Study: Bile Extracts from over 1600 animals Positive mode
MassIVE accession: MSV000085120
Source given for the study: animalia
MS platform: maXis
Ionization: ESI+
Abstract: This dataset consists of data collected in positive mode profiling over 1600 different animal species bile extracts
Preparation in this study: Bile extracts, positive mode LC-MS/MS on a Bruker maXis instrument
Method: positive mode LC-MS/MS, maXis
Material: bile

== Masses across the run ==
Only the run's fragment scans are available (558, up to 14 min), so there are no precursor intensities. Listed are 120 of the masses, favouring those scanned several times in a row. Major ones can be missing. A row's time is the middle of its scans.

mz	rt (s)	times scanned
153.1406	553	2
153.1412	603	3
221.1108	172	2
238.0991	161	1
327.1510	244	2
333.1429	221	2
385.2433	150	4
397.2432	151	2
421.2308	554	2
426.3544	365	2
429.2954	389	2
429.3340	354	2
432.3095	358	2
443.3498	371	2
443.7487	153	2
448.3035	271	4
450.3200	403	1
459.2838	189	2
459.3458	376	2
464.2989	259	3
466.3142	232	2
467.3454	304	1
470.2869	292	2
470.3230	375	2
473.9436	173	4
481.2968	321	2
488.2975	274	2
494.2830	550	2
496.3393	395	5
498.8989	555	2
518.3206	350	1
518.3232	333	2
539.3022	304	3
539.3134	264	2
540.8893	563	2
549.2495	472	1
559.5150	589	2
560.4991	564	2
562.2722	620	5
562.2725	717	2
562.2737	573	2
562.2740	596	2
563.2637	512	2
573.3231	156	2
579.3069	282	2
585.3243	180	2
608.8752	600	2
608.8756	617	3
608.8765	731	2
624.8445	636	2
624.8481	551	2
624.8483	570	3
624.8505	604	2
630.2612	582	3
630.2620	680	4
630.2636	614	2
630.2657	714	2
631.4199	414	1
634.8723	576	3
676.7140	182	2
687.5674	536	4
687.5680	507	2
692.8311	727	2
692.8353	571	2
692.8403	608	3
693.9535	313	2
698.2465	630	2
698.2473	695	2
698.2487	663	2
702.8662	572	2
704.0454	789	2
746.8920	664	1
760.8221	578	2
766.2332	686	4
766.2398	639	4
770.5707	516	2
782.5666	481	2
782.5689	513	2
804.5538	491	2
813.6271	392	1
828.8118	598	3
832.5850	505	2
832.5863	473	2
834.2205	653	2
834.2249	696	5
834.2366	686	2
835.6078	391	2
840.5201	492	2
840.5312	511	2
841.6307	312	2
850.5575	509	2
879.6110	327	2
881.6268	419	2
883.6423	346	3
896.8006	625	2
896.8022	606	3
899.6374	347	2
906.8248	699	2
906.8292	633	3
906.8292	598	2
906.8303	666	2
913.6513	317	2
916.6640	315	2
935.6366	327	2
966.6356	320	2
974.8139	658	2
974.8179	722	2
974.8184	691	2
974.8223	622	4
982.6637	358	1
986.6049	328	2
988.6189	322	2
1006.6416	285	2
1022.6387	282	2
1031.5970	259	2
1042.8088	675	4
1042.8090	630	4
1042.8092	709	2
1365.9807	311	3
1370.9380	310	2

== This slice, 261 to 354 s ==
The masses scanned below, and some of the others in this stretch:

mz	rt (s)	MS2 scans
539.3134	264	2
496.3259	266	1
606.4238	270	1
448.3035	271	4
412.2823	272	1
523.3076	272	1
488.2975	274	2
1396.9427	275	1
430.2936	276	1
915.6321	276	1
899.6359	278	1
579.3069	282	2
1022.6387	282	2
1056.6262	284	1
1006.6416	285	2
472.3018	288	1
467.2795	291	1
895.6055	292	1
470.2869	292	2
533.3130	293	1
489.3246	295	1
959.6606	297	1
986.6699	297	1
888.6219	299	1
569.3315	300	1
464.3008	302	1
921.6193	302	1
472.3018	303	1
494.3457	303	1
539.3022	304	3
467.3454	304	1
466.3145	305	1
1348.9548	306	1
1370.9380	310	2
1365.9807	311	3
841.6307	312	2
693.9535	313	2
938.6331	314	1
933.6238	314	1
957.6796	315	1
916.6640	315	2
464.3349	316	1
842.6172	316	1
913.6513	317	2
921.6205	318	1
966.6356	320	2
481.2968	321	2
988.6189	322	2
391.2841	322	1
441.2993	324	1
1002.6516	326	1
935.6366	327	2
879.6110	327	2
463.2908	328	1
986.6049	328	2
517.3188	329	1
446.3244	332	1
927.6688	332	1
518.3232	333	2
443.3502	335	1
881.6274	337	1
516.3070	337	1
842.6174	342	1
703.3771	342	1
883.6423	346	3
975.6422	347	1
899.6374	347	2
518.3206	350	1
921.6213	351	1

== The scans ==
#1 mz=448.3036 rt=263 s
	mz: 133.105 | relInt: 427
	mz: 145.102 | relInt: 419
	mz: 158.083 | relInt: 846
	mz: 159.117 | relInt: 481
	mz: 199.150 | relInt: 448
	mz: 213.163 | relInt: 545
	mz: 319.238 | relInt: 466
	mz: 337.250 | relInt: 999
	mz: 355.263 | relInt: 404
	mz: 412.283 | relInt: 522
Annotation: Ion formula C26H42NO5+; adduct and structure open.
Chance of each structure: glycocholic acid, CC(CCC(=O)NCC(=O)O)C1CCC2C3C(O)CC4CC(O)CCC4(C)C3CC(O)C12C as [M+H-H2O]+ (0.10) | CC(CCC(=O)NCC(=O)O)C1CCC2C3CCC4CC(=O)CCC4(C)C3CC(O)C12C as [M+H]+ (in silico) (0.06) | CC(CCC(=O)NCC(=O)O)C1CCC2C3C(O)CC4CC(=O)CCC4(C)C3CCC12C as [M+H]+ (in silico) (0.04) | CC(CCC(=O)NCC(=O)O)C1CCC2C3CC(O)C4CC(O)CCC4(C)C3CC(O)C12C as [M+H-H2O]+ (0.03) | other (0.77)
Annotated peaks: 145.102 = C11H13+ | 158.083 = C7H12NO3+ | 159.117 = C12H15+ | 199.150 = C15H19+ | 213.163 = C16H21+ | 355.263 = C24H35O2+ (C2H7NO3 lost) | 412.283 = C26H38NO3+ (2 H2O lost)

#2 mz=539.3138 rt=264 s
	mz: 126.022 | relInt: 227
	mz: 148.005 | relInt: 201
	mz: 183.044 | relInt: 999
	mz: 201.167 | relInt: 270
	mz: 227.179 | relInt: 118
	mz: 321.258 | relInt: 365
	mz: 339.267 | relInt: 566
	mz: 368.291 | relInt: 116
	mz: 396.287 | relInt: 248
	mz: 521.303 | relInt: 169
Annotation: The ion is best explained as C28H47N2O6S+.
Annotated peaks: 126.022 = C2H8NO3S+ | 201.167 = C12H25S+ | 227.179 = C17H23+ | 521.303 = C28H45N2O5S+ (H2O lost)

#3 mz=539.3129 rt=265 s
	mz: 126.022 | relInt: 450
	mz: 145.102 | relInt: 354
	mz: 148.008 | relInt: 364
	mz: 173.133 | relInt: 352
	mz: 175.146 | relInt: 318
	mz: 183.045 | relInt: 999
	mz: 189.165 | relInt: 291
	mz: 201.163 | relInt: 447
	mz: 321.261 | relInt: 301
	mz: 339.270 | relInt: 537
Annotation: Small ions: 145.102 C11H13+. Tentative formulas, best first: C28H47N2O6S+, score 0.20.

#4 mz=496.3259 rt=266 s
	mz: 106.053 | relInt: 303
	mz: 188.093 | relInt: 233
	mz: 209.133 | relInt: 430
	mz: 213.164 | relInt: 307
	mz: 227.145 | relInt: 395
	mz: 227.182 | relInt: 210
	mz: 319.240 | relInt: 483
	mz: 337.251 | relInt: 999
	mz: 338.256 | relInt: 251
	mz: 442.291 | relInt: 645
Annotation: Putatively Ser-CA (C27H45NO7, [M+H]+): CC(CCC(=O)NC(CO)C(=O)O)C1CCC2C3C(O)CC4CC(O)CCC4(C)C3CC(O)C12C.
Annotated peaks: 188.093 = C8H14NO4+ | 209.133 = C16H17+ | 213.164 = C16H21+ | 227.145 = C16H19O+ | 227.182 = C17H23+ | 319.240 = C24H31+ | 337.251 = C24H33O+

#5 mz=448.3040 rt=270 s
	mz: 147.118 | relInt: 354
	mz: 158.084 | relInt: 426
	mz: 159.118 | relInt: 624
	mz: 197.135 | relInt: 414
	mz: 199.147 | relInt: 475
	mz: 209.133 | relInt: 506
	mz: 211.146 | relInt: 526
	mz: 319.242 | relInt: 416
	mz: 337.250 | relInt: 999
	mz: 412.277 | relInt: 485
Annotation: Ion formula C26H42NO5+; adduct and structure open. Class: Steroids and steroid derivatives.
Chance of each structure: 7-oxo-glycolithocholate, CC(CCC(=O)NCC(=O)O)C1CCC2C3C(=O)CC4CC(O)CCC4(C)C3CCC12C as [M+H]+ (0.07) | glycohyocholic acid, CC(CCC(=O)NCC(=O)O)C1CCC2C3C(O)C(O)C4CC(O)CCC4(C)C3CCC12C as [M+H-H2O]+ (0.05) | other (0.88)
Annotated peaks: 147.118 = C11H15+ | 159.118 = C12H15+ | 199.147 = C15H19+ | 209.133 = C16H17+ | 319.242 = C24H31+

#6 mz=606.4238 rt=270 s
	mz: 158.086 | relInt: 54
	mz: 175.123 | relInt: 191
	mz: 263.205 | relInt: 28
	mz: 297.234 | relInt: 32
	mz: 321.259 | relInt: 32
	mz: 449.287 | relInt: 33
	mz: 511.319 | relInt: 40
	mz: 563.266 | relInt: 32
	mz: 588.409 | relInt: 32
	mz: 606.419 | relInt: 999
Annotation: C32H56N5O6+; most likely C32H55N5O6 as [M+H]+. No structure assigned. A better scan would help confirm this.
Chance of each structure for C32H55N5O6 [M+H]+: CC(CCC(=O)NCC(=O)NC(CCCNC(=N)N)C(=O)O)C1CCC2C3C(O)CC4CC(O)CCC4(C)C3CCC12C (in silico) (0.05) | CC(CCC(=O)NCC(=O)NC(CCCNC(=N)N)C(=O)O)C1CCC2C3CCC4CC(O)CCC4(C)C3CC(O)C12C (in silico) (0.05) | CC(CCC(=O)NCC(=O)NC(CCCNC(=N)N)C(=O)O)C1CCC2C3CC(O)C4CC(O)CCC4(C)C3CCC12C (in silico) (0.03) | other (0.87)
Annotated peaks: 175.123 = C11H15N2+ | 297.234 = C20H29N2+ | 321.259 = C24H33+ | 588.409 = C32H54N5O5+ (H2O lost) | 606.419 = C32H56N5O6+ (precursor)

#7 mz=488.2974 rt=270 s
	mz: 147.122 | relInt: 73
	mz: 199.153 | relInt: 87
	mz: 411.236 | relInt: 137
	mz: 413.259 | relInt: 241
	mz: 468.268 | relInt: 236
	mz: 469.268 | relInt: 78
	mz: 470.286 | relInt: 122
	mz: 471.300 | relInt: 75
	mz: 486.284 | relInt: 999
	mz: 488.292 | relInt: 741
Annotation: No annotation.

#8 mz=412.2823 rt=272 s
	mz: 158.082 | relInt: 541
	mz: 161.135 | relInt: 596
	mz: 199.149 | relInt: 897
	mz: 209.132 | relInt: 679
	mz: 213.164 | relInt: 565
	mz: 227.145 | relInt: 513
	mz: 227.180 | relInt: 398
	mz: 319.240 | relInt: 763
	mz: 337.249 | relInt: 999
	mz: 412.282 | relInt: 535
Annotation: Ion formula C26H38NO3+; adduct and structure open. Class: Steroids and steroid derivatives. May be an in-source fragment.
Annotated peaks: 158.082 = C7H12NO3+ | 199.149 = C15H19+ | 209.132 = C16H17+ | 213.164 = C16H21+ | 227.145 = C16H19O+ | 227.180 = C17H23+ | 412.282 = C26H38NO3+ (precursor)

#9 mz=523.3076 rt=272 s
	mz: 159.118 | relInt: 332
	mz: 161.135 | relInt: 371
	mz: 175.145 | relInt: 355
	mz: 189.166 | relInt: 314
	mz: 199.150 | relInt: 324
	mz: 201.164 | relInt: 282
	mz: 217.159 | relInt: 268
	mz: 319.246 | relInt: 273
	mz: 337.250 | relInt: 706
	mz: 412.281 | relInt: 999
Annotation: Best ion formula, uncertain: C29H47O6S+. Another ion of the same compound would help confirm this.
Annotated peaks: 159.118 = C12H15+ | 161.135 = C9H21S+ | 189.166 = C14H21+ | 199.150 = C15H19+ | 201.164 = C15H21+ | 217.159 = C15H21O+ | 319.246 = C21H35S+

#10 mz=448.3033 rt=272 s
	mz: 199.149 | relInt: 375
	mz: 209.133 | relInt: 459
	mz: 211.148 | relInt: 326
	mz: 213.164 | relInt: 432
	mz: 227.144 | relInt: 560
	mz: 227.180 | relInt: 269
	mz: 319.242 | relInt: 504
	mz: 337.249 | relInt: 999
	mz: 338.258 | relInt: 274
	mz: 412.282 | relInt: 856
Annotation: Ion formula C26H42NO5+; adduct and structure open. Class: Steroids and steroid derivatives.
Annotated peaks: 199.149 = C15H19+ | 209.133 = C16H17+ | 211.148 = C16H19+ | 213.164 = C16H21+ | 227.144 = C16H19O+ | 227.180 = C17H23+ | 319.242 = C24H31+

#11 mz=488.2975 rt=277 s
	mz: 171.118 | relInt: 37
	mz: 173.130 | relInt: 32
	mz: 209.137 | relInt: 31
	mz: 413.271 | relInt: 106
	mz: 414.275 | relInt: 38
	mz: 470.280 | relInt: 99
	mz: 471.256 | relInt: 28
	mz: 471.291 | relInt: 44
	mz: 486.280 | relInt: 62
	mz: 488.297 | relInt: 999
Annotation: Best ion formula, uncertain: C26H43NNaO6+. Class: Steroids and steroid derivatives.
Annotated peaks: 171.118 = C13H15+ | 488.297 = C26H43NNaO6+ (precursor)

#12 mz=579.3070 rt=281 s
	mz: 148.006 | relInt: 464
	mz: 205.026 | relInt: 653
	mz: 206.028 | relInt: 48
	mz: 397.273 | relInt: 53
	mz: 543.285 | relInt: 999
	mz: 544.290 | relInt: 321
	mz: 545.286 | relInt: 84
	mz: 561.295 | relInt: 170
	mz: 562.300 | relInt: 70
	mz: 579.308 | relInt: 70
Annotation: Level 2: C28H48N2O7S | [M+Na]+ | C1(C(C)CCC(=O)NCC(=O)NCCS(=O)(=O)O)CCC2C3CCC4CC(O)CCC4(C)C3CC(O)C12C Isomers are not excluded.
Annotated peaks: 148.006 = C4H6NO3S+ | 561.295 = C28H46N2NaO6S+ (H2O lost) | 579.308 = C28H48N2NaO7S+ (precursor)

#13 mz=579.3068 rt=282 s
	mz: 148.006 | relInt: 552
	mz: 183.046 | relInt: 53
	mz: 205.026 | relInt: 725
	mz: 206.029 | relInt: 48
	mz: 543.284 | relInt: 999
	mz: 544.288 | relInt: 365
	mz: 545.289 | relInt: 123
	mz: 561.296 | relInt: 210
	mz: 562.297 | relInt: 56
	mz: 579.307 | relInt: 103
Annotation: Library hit: CC12CCC(O)CC1CCC1C2CC(O)C2(C)C(C(C)CCC(=O)NCC(=O)NCCS(=O)(=O)O)CCC12; C28H48N2O7S; [M+Na]+.
Annotated peaks: 148.006 = C4H6NO3S+ | 561.296 = C28H46N2NaO6S+ (H2O lost) | 579.307 = C28H48N2NaO7S+ (precursor)

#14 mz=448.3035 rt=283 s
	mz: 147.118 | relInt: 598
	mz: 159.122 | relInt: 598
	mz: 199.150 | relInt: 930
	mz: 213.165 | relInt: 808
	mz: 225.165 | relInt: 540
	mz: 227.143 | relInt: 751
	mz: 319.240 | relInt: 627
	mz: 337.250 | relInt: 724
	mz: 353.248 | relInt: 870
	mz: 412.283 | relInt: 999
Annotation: [M+H-H2O]+ of C26H43NO6; a weak lead is glycocholic acid, CC(CCC(=O)NCC(=O)O)C1CCC2C3C(O)CC4CC(O)CCC4(C)C3CC(O)C12C or something close to it.
Annotated peaks: 147.118 = C11H15+ | 199.150 = C15H19+ | 213.165 = C16H21+ | 225.165 = C17H21+ | 227.143 = C16H19O+ | 353.248 = C24H33O2+ | 412.283 = C26H38NO3+ (2 H2O lost)

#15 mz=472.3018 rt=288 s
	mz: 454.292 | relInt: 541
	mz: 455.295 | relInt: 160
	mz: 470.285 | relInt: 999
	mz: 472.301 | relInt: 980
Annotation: Ion formula C26H43NNaO5+; adduct and structure open.

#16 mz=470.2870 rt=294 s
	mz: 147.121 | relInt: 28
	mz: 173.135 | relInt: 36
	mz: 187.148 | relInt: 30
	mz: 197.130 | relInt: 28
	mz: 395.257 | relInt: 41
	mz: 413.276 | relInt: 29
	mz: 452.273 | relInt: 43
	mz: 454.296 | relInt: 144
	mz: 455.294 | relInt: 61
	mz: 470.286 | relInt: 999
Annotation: Best ion formula, uncertain: C26H41NNaO5+. A better scan would help confirm this.

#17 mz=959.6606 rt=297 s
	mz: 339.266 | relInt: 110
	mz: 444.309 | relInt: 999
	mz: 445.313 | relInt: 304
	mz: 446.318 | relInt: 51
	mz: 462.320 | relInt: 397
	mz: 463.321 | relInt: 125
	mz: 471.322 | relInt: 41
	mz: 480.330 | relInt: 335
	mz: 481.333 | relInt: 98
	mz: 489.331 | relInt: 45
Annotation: Ion formula C54H91N2O12+; adduct and structure open. Class: Steroids and steroid derivatives.

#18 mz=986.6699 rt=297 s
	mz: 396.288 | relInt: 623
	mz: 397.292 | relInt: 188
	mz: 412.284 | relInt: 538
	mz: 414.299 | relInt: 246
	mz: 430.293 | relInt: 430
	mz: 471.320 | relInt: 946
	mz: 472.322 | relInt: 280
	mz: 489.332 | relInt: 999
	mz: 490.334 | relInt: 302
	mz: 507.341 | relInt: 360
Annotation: Best ion formula, uncertain: C60H92NO10+. Another ion of the same compound would help confirm this.
Annotated peaks: 471.320 = C22H47O10+

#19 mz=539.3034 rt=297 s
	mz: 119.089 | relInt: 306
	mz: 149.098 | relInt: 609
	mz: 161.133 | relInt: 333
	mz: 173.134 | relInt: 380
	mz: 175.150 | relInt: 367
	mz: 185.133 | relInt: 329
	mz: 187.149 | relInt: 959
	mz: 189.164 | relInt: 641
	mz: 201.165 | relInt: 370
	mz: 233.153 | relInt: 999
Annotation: C27H48NaO7S+; most likely C27H48O7S as [M+Na]+. No structure assigned. A better scan would help confirm this.
Annotated peaks: 119.089 = C6H15S+ | 149.098 = C10H13O+ | 161.133 = C12H17+ | 173.134 = C13H17+ | 175.150 = C13H19+ | 185.133 = C14H17+ | 187.149 = C14H19+ | 201.165 = C15H21+

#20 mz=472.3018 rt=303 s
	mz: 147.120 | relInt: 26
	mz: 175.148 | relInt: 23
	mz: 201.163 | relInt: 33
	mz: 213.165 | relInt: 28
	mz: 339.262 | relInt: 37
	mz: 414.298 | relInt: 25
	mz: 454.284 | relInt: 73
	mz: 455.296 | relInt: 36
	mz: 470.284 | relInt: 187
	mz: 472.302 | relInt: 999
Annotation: Best ion formula, uncertain: C26H43NNaO5+. A better scan would help confirm this.

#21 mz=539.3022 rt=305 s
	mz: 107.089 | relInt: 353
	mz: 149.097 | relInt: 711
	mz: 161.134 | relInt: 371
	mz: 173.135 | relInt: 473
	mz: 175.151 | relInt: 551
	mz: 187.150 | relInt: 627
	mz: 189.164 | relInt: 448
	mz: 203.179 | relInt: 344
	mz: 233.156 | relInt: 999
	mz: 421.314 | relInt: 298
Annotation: C27H48NaO7S+; most likely C27H48O7S as [M+Na]+. No structure assigned. A better scan would help confirm this.
Annotated peaks: 149.097 = C10H13O+ | 161.134 = C12H17+ | 173.135 = C10H21S+ | 175.151 = C10H23S+ | 187.150 = C14H19+ | 233.156 = C15H21O2+

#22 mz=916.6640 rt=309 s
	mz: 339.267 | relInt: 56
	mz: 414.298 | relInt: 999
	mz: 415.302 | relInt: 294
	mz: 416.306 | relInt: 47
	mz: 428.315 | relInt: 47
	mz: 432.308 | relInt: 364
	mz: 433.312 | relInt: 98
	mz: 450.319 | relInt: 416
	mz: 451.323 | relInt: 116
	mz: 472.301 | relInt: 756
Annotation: Best ion formula, uncertain: C52H90N3O10+. Another ion of the same compound would help confirm this.
Annotated peaks: 432.308 = C21H42N3O6+

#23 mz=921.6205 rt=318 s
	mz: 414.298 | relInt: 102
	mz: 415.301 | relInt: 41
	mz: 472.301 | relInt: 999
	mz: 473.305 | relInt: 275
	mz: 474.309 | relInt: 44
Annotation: Ion formula C52H86N2NaO10+; adduct and structure open. Class: Steroids and steroid derivatives.

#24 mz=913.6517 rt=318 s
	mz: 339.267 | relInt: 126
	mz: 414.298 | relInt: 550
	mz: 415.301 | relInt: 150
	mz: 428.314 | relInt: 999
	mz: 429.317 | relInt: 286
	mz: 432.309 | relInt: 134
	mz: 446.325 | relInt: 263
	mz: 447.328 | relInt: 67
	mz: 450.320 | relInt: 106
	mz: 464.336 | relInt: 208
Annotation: Best ion formula, uncertain: C58H89O8+. Another ion of the same compound would help confirm this.
Annotated peaks: 339.267 = C24H35O+

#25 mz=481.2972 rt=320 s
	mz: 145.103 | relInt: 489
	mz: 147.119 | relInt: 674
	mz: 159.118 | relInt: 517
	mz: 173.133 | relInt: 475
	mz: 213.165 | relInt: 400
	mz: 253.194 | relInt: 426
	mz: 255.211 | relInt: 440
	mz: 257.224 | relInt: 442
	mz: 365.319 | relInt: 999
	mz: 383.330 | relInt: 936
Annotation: C27H45O5S+; most likely C27H48O7S as [M+H-2H2O]+. No structure assigned. Class: Steroids and steroid derivatives.
Annotated peaks: 145.103 = C11H13+ | 159.118 = C12H15+ | 173.133 = C13H17+ | 213.165 = C16H21+ | 253.194 = C19H25+ | 255.211 = C19H27+ | 383.330 = C27H43O+ (H2O4S lost)

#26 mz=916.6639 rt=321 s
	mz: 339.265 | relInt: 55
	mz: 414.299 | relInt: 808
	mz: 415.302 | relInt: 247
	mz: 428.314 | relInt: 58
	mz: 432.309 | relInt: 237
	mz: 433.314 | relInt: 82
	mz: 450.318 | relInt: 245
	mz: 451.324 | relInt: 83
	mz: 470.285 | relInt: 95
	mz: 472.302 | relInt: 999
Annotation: Best ion formula, uncertain: C52H90N3O10+. Another ion of the same compound would help confirm this.
Annotated peaks: 339.265 = C19H35N2O3+

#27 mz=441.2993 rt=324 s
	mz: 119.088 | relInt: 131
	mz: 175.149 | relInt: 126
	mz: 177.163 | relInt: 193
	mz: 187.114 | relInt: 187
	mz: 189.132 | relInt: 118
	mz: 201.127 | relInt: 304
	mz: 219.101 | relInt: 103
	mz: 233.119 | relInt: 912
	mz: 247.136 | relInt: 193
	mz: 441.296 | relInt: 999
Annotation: Unknown.

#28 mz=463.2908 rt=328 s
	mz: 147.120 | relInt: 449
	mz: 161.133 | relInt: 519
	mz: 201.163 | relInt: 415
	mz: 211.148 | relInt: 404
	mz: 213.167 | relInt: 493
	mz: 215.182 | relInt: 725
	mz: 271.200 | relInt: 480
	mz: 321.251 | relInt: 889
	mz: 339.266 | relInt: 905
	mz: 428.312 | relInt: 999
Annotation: Best ion formula, uncertain: C27H43O4S+. May be an in-source fragment.
Annotated peaks: 147.120 = C8H19S+ | 161.133 = C12H17+ | 201.163 = C15H21+ | 211.148 = C16H19+ | 213.167 = C13H25S+

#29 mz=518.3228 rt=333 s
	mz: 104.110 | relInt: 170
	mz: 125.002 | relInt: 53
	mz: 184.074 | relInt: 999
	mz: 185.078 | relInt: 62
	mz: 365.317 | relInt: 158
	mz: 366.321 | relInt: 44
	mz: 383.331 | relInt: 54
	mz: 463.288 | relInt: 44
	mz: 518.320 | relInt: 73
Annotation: Probably LPC 18:3, C26H48NO7P, as [M+H]+.
Annotated peaks: 184.074 = C5H15NO4P+ | 365.317 = C20H46O3P+ | 518.320 = C26H49NO7P+ (precursor)

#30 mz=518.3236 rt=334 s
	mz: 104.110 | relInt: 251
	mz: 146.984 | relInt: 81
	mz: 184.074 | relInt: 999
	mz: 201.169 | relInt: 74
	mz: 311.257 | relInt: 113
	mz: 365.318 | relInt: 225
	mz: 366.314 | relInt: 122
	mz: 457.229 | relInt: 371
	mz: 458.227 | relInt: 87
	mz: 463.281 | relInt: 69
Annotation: Tentatively the lipid LPC 18:3 (C26H48NO7P, [M+H]+).
Annotated peaks: 146.984 = C4H4O4P+ | 184.074 = C5H15NO4P+ | 311.257 = C19H35O3+ | 365.318 = C20H46O3P+ | 366.314 = C19H45NO3P+ | 463.281 = C23H44O7P+ (C3H5N lost)

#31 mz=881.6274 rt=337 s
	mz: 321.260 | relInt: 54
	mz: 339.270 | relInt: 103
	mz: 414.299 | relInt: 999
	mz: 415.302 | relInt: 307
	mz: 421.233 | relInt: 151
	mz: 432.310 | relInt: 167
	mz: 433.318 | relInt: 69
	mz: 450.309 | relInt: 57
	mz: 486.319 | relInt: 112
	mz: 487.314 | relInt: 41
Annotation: [M+H]+ of C52H84N2O9; a weak lead is CC(CCC(=O)NCC(=O)OC1CCC2(C)C(C1)CC(O)C1C2CCC2(C)C(C(C)CCC(=O)NCC(=O)O)CCC12)C1CCC2C3C(O)CC4CC(O)CCC4(C)C3CCC12C or something close to it.
Chance of each structure for C52H84N2O9 [M+H]+: CC(CCC(=O)NCC(=O)OC1CCC2(C)C(C1)CC(O)C1C2CCC2(C)C(C(C)CCC(=O)NCC(=O)O)CCC12)C1CCC2C3C(O)CC4CC(O)CCC4(C)C3CCC12C (0.35) | CC(CCC(=O)NCC(=O)O)C1CCC2C3C(O)CC4CC(OC(=O)CNC(=O)CCC(C)C5CCC6C7CCC8CC(O)CCC8(C)C7CC(O)C56C)CCC4(C)C3CCC12C (0.10) | CC(CCC(=O)NCC(=O)OC1CCC2(C)C(CCC3C2CC(O)C2(C)C(C(C)CCC(=O)NCC(=O)O)CCC32)C1)C1CCC2C3CCC4CC(O)CCC4(C)C3CC(O)C12C (0.03) | other (0.52)
Annotated peaks: 321.260 = C24H33+ | 339.270 = C24H35O+ | 433.318 = C23H45O7+ | 450.309 = C22H44NO8+

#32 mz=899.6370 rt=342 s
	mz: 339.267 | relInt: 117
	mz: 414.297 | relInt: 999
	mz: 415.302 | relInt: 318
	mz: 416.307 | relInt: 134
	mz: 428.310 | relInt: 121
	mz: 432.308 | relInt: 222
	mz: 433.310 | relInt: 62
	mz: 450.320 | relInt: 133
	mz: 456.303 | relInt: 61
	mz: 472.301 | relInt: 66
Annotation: Best ion formula, uncertain: C52H87N2O10+. A better scan would help confirm this.
Annotated peaks: 472.301 = C35H38N+

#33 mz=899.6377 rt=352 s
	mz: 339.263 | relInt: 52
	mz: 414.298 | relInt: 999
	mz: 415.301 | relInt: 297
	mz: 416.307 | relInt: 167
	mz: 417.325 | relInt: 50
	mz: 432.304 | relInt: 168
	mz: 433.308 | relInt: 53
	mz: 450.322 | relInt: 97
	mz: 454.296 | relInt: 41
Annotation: Ion formula C52H87N2O10+; adduct and structure open. A better scan would help confirm this.
Annotated peaks: 339.263 = C19H35N2O3+ | 450.322 = C26H44NO5+ | 454.296 = C28H40NO4+

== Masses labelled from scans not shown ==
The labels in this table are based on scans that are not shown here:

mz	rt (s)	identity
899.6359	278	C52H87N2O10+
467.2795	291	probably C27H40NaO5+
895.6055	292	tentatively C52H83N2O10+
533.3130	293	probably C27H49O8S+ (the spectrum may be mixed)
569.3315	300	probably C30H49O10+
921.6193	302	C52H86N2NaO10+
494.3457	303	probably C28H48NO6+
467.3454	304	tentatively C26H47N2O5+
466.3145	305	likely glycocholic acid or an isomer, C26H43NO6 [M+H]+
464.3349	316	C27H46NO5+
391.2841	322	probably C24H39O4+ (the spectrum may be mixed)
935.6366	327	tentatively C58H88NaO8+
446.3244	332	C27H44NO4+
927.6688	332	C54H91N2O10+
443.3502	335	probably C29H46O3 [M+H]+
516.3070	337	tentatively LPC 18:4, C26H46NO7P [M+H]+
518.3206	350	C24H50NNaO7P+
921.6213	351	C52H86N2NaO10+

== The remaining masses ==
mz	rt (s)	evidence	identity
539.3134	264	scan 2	C28H47N2O6S+
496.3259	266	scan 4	putatively Ser-CA, C27H45NO7 [M+H]+
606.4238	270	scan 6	probably C32H55N5O6 [M+H]+
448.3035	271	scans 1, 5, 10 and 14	tentatively glycocholic acid or an isomer, C26H43NO6 [M+H-H2O]+
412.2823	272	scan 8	C26H38NO3+
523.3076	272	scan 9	tentatively C29H47O6S+
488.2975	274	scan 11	tentatively C26H43NNaO6+
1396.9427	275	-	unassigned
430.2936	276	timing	probably [M+H-2H2O]+ of the molecule that gives 448.3035 (tentatively glycocholic acid or an isomer)
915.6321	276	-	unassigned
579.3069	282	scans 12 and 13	putatively CC(CCC(=O)NCC(=O)NCCS(=O)(=O)O)C1CCC2C3CCC4CC(O)CCC4(C)C3CC(O)C12C, C28H48N2O7S [M+Na]+
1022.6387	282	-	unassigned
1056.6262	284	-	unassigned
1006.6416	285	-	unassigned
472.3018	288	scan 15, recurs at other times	probably C26H43NNaO5+ (perhaps background, or a peak's tail)
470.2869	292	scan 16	tentatively C26H41NNaO5+
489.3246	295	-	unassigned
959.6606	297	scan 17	C54H91N2O12+
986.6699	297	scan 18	tentatively C60H92NO10+
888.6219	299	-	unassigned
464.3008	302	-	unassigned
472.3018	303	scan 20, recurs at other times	tentatively C26H43NNaO5+ (perhaps background, or a peak's tail)
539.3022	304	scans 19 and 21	probably C27H48O7S [M+Na]+
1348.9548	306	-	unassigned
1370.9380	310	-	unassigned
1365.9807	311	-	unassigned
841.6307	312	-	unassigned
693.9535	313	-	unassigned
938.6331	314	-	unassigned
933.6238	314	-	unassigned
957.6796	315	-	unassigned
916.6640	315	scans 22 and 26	tentatively C52H90N3O10+
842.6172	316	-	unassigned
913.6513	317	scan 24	tentatively C58H89O8+
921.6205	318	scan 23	C52H86N2NaO10+
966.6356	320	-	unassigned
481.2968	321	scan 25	probably C27H48O7S [M+H-2H2O]+
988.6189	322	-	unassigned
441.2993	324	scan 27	unassigned
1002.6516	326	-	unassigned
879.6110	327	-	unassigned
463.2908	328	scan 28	tentatively C27H43O4S+
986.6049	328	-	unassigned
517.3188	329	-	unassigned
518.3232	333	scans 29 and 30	likely LPC 18:3, C26H48NO7P [M+H]+
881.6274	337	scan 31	tentatively CC(CCC(=O)NCC(=O)OC1CCC2(C)C(C1)CC(O)C1C2CCC2(C)C(C(C)CCC(=O)NCC(=O)O)CCC12)C1CCC2C3C(O)CC4CC(O)CCC4(C)C3CCC12C or an isomer, C52H84N2O9 [M+H]+
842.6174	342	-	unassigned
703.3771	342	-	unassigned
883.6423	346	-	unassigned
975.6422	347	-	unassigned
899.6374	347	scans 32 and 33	tentatively C52H87N2O10+

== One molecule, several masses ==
- At 271 s, 2 masses probably come from one molecule, tentatively glycocholic acid or an isomer (C26H43NO6): 448.3035 [M+H-H2O]+ and 430.2936 [M+H-2H2O]+.